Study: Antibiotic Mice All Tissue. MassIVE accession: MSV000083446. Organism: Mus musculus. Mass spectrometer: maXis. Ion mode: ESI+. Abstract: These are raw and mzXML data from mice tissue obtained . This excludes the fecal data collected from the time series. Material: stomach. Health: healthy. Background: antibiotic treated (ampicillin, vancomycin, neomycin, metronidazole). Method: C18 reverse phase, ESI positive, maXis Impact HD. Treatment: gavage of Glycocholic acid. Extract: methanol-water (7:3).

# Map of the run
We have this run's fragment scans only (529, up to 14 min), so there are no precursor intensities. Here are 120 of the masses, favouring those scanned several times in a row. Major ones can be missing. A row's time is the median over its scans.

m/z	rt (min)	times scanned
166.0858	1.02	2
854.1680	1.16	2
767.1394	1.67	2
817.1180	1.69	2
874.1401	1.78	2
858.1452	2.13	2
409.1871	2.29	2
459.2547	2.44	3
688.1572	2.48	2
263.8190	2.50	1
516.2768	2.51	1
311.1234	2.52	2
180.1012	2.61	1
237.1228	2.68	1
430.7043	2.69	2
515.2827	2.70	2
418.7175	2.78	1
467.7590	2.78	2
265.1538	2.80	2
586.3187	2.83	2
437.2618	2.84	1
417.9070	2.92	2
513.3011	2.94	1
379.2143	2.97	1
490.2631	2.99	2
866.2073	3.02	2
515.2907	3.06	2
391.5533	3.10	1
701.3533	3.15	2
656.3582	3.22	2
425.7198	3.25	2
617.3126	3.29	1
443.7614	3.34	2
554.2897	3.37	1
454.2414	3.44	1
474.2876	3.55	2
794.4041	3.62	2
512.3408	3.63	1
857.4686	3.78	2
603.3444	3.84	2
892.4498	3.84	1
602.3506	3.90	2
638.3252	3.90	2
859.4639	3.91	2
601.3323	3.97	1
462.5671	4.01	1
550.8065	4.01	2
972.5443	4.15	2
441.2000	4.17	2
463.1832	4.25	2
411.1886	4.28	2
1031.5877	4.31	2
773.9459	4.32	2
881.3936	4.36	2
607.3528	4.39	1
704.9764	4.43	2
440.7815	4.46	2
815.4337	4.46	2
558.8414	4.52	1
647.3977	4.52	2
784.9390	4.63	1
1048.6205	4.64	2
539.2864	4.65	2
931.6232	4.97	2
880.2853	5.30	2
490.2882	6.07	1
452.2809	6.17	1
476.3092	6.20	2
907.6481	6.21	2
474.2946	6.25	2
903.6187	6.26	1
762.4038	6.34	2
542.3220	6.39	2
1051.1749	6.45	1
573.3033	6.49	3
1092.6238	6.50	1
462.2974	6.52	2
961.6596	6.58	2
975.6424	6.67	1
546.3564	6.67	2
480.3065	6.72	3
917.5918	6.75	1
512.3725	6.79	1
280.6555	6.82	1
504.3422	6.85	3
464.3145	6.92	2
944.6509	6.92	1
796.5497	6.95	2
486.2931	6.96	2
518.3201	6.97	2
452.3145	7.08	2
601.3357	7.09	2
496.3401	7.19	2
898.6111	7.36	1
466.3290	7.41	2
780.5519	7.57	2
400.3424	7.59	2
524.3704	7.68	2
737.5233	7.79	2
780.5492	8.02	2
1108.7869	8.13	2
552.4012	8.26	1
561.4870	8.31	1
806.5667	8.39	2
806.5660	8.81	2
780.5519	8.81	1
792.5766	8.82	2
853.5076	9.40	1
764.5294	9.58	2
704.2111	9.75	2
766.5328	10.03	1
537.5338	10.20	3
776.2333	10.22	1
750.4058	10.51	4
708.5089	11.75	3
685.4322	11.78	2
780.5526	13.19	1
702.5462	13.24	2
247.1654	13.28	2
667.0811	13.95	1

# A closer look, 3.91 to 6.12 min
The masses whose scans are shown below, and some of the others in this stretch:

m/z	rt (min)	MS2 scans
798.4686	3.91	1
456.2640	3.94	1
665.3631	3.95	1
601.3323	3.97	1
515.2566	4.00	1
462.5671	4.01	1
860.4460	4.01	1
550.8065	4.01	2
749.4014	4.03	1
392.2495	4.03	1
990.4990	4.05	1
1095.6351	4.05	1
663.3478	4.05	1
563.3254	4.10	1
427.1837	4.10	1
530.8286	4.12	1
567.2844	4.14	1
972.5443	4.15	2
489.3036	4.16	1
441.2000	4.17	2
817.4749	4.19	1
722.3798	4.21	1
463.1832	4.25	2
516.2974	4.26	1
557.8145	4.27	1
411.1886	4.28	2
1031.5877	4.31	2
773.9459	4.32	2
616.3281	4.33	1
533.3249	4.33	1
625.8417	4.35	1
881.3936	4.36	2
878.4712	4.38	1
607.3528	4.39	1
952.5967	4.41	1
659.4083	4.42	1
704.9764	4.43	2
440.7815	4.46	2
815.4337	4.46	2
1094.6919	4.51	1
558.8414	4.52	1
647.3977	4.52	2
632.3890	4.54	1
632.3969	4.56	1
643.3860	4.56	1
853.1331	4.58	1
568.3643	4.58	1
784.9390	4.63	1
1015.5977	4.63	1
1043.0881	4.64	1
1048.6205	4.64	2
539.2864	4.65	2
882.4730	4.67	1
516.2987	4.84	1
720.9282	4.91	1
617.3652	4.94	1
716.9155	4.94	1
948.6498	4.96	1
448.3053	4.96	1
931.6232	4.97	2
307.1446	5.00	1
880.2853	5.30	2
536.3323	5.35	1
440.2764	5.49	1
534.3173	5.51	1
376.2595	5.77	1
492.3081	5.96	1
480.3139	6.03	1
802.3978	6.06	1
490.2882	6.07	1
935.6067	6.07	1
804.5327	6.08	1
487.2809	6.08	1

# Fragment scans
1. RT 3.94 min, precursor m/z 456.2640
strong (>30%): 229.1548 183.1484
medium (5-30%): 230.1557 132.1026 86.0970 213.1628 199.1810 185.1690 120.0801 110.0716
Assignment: By mass alone: 120.0801 C8H10N+, 86.0970 C5H12N+. Often a marker: 86.0970 (leucine or isoleucine immonium); isomers are possible.

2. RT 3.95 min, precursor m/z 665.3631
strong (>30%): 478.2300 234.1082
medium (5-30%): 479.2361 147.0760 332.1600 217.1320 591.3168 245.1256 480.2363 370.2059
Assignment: By mass alone: 147.0760 C5H11N2O3+.

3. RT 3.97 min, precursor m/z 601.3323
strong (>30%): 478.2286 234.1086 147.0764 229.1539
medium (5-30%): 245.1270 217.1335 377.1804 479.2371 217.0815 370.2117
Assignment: Ranked ion formulas (unconfirmed): C29H49N2O11+, score 0.11.

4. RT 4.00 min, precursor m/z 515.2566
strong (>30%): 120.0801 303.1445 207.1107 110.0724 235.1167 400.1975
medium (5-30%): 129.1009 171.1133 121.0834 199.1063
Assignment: By mass alone: 120.0801 C8H10N+. Often a marker: 120.0801 (phenylalanine immonium); isomers are possible.

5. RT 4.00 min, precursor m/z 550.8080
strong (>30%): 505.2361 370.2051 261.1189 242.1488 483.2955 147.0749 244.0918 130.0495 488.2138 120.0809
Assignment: By mass alone: 130.0495 C5H8NO3+, 120.0809 C8H10N+. Often a marker: 120.0809 (phenylalanine immonium); isomers are possible.

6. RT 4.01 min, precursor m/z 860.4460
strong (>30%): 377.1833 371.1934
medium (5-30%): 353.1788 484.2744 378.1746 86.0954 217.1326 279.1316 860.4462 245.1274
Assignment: By mass alone: 86.0954 C5H12N+. Often a marker: 86.0954 (leucine or isoleucine immonium); isomers are possible.

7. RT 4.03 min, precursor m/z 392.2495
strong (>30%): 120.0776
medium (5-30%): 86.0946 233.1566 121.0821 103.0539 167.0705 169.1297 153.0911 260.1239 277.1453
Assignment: By mass alone: 167.0705 C9H11O3+, 103.0539 C8H7+.

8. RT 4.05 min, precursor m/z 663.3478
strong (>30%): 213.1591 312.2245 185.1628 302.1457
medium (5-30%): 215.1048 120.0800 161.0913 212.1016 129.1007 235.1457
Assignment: By mass alone: 161.0913 C6H13N2O3+, 120.0800 C8H10N+. Often a marker: 120.0800 (phenylalanine immonium); isomers are possible.

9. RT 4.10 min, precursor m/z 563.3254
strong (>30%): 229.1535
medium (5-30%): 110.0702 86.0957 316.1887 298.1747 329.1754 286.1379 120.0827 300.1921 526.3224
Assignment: By mass alone: 110.0702 C5H8N3+, 86.0957 C5H12N+. Often a marker: 110.0702 (histidine immonium), 86.0957 (leucine or isoleucine immonium); isomers are possible.

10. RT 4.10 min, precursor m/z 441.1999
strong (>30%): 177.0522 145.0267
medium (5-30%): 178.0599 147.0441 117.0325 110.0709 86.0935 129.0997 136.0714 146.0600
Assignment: Peaks explained: 147.0441 C9H7O2+, 117.0325 C8H5O+. Best ion formula, uncertain: C24H29N2O6+.

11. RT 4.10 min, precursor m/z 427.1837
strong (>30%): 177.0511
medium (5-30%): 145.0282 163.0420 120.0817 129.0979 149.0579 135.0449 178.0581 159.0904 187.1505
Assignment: C23H27N2O6+; most likely C23H26N2O6 as [M+H]+. No structure assigned. A better scan would help confirm this. (p = 0.72)

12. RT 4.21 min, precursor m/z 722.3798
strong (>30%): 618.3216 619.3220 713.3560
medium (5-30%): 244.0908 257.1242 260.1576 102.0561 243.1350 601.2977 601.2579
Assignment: Not annotated.

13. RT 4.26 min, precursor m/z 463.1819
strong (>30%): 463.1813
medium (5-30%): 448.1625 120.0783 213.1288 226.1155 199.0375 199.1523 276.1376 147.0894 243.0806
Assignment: Ion formula C24H28N2NaO6+; adduct and structure open. (p = 0.93) Class: Cinnamic acids and derivatives. This ion alone may not settle the call.

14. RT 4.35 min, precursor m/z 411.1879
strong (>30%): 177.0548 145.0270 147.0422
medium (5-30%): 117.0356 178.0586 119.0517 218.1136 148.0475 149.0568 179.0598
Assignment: Best ion formula, uncertain: C23H27N2O5+. A better scan would help confirm this.

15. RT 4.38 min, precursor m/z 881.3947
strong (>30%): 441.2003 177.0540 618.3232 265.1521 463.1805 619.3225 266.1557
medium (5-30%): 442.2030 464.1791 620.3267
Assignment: Ion formula C48H57N4O12+; adduct and structure open. A better scan would help confirm this. (p = 0.95)

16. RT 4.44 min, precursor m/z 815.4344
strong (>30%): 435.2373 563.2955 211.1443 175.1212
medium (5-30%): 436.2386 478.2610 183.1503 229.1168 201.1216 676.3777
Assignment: Not annotated.

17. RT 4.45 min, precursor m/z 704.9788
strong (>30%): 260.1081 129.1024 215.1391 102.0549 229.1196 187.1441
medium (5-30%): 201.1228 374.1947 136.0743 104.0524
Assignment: By mass alone: 129.1024 C6H13N2O+, 102.0549 C4H8NO2+.

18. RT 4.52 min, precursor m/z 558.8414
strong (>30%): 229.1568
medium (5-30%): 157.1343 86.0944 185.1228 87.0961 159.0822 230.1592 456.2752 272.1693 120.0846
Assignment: No annotation.

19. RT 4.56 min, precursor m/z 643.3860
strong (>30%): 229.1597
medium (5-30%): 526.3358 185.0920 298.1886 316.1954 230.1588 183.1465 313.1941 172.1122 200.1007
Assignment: By mass alone: 172.1122 C12H14N+.

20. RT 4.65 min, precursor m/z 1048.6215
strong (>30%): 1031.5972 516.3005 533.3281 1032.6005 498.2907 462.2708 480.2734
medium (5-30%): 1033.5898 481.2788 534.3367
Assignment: Mass differences fit NH3 to 1031.5972. Best ion formula, uncertain: C52H94N3O14S2+. This ion alone may not settle the call. (p = 0.82)

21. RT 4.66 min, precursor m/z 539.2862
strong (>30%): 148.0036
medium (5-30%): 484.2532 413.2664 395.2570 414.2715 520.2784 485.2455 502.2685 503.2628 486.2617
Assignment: Best ion formula, uncertain: C26H45NNaO7S+. What was isolated is the M+1 isotope of that ion. (p = 0.67)

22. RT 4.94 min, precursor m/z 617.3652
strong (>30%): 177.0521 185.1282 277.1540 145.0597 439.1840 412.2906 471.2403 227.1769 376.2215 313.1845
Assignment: By mass alone: 145.0597 C5H9N2O3+.

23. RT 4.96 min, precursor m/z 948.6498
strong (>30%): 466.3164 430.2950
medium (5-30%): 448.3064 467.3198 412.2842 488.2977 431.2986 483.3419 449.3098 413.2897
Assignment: Best ion formula, uncertain: C52H90N3O12+. This ion alone may not settle the call. (p = 0.80)

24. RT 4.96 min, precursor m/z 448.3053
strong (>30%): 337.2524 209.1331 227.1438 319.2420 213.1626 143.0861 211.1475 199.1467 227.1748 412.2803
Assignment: Ion formula C26H42NO5+; adduct and structure open. This ion alone may not settle the call.

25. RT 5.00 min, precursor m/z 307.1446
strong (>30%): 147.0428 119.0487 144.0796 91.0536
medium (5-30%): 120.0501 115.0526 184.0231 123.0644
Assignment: Tentatively O=C(C=Cc1ccc(O)cc1)NCCc1c[nH]c2ccccc12 (C19H18N2O2, [M+H]+). (p = 0.54). Class: Indoles and derivatives.
Candidates for C19H18N2O2 [M+H]+, with the chance of each: O=C(C=Cc1ccc(O)cc1)NCCc1c[nH]c2ccccc12: 0.54; O=C(C=Cc1ccc(O)cc1)NCCc1cc2ccccc2[nH]1: 0.03; something else: 0.43

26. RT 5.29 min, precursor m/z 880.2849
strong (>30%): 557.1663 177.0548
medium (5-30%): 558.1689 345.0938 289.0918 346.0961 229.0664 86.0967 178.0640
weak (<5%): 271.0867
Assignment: Tentatively COc1cc(C=CC(=O)OCC2OC(COC(C)=O)(OC3OC(COC(C)=O)C(OC(C)=O)C(O)C3OC(C)=O)C(OC(=O)C=Cc3ccc(O)c(OC)c3)C2O)ccc1O or a related isomer (C40H46O21, [M+NH4]+). (p = 0.52) Class: Carboxylic acids and derivatives.

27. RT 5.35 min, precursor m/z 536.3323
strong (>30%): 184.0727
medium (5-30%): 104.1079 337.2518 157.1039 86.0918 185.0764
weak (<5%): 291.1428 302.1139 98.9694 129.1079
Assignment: Likely the lipid PC 18:1 (C26H50NO8P, [M+H]+). A better scan would help confirm this. (p = 0.75)

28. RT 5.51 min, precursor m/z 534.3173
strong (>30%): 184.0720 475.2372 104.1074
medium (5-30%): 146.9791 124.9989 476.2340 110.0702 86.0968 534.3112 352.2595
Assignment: Peaks explained: 184.0720 C5H15NO4P+, 124.9989 C2H6O4P+, 104.1074 C5H14NO+. Best ion formula, uncertain: C26H49NO8P+. (p = 0.58) Class: Glycerophospholipids.

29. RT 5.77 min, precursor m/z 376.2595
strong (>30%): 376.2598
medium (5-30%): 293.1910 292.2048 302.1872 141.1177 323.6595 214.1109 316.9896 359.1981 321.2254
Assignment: Ion formula C21H34N3O3+; adduct and structure open. A better scan would help confirm this.

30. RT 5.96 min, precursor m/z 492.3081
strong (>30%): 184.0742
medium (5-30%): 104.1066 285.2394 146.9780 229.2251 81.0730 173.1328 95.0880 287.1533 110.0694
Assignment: C24H47NO7P+; most likely C24H46NO7P as [M+H]+. No structure assigned. (p = 0.73) Class: Glycerophospholipids.

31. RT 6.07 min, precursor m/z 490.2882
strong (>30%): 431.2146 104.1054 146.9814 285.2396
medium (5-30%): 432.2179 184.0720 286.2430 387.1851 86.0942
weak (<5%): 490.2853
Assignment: Mass differences fit C3H9N to 431.2146. A weak lead: LPC 14:0, C22H46NO7P, [M+Na]+. This ion alone may not settle the call. (p = 0.68)

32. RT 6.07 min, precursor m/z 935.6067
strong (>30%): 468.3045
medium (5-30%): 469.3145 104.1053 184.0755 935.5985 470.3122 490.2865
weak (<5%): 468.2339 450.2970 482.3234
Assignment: Appears at about the same time as scan 31, and together they fit one molecule, C22H46NO7P, as [M+Na]+ there and [2M+H]+ here. A weak lead: LPC 14:0, C22H46NO7P, [2M+H]+. This ion alone may not settle the call. (p = 0.62)

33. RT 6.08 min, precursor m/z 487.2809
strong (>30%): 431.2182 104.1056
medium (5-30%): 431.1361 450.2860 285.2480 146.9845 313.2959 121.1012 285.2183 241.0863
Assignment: Mass differences fit C4H8 to 431.2182. By mass alone: 121.1012 C9H13+.

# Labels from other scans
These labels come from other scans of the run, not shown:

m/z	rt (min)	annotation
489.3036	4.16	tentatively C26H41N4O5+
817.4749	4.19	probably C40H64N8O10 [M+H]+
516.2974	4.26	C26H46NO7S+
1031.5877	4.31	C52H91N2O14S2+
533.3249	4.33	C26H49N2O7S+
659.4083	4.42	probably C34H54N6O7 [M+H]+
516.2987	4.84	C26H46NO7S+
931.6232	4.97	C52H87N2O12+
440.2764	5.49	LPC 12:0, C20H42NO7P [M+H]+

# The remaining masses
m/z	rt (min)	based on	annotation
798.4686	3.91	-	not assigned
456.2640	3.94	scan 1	not assigned
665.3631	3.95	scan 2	not assigned
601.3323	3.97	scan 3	not assigned
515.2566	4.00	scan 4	not assigned
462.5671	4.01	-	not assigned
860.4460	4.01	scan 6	not assigned
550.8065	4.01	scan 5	not assigned
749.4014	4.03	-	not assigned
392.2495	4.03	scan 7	not assigned
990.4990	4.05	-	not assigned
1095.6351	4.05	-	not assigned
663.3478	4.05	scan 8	not assigned
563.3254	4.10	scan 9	not assigned
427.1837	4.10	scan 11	probably C23H26N2O6 [M+H]+
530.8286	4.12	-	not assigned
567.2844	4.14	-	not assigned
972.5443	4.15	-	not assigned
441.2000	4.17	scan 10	tentatively C24H29N2O6+
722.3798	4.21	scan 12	not assigned
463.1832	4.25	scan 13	probably C24H28N2NaO6+
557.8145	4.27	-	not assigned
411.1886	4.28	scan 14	tentatively C23H27N2O5+
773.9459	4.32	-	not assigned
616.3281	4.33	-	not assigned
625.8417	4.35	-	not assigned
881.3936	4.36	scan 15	probably C48H57N4O12+
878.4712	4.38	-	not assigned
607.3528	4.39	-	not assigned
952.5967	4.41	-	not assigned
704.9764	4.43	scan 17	not assigned
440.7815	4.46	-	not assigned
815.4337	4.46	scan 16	not assigned
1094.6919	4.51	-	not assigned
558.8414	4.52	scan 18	not assigned
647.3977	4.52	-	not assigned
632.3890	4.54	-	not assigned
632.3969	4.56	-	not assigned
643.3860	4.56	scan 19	not assigned
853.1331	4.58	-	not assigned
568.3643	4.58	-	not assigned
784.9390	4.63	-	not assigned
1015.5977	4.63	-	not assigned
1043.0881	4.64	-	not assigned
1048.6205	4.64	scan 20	tentatively C52H94N3O14S2+
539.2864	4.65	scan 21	perhaps an isotope peak of C26H45NNaO7S+
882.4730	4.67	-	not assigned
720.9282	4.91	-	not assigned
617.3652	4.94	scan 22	not assigned
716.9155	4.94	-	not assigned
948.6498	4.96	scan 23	tentatively C52H90N3O12+
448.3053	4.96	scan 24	probably C26H42NO5+
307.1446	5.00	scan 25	tentatively O=C(C=Cc1ccc(O)cc1)NCCc1c[nH]c2ccccc12, C19H18N2O2 [M+H]+
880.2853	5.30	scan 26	tentatively COc1cc(C=CC(=O)OCC2OC(COC(C)=O)(OC3OC(COC(C)=O)C(OC(C)=O)C(O)C3OC(C)=O)C(OC(=O)C=Cc3ccc(O)c(OC)c3)C2O)ccc1O or an isomer, C40H46O21 [M+NH4]+
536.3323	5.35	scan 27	likely PC 18:1, C26H50NO8P [M+H]+
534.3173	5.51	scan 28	tentatively C26H49NO8P+
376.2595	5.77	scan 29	probably C21H34N3O3+
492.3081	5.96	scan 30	probably C24H46NO7P [M+H]+
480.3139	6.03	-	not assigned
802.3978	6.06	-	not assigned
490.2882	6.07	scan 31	tentatively LPC 14:0, C22H46NO7P [M+Na]+
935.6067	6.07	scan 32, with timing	probably [2M+H]+ of the molecule that gives 490.2882 (tentatively LPC 14:0)
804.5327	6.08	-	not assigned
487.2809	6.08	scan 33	not assigned

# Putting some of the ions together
- At 6.07 min, 2 masses probably come from one molecule, tentatively LPC 14:0 (C22H46NO7P): 490.2882 [M+Na]+ and 935.6067 [2M+H]+.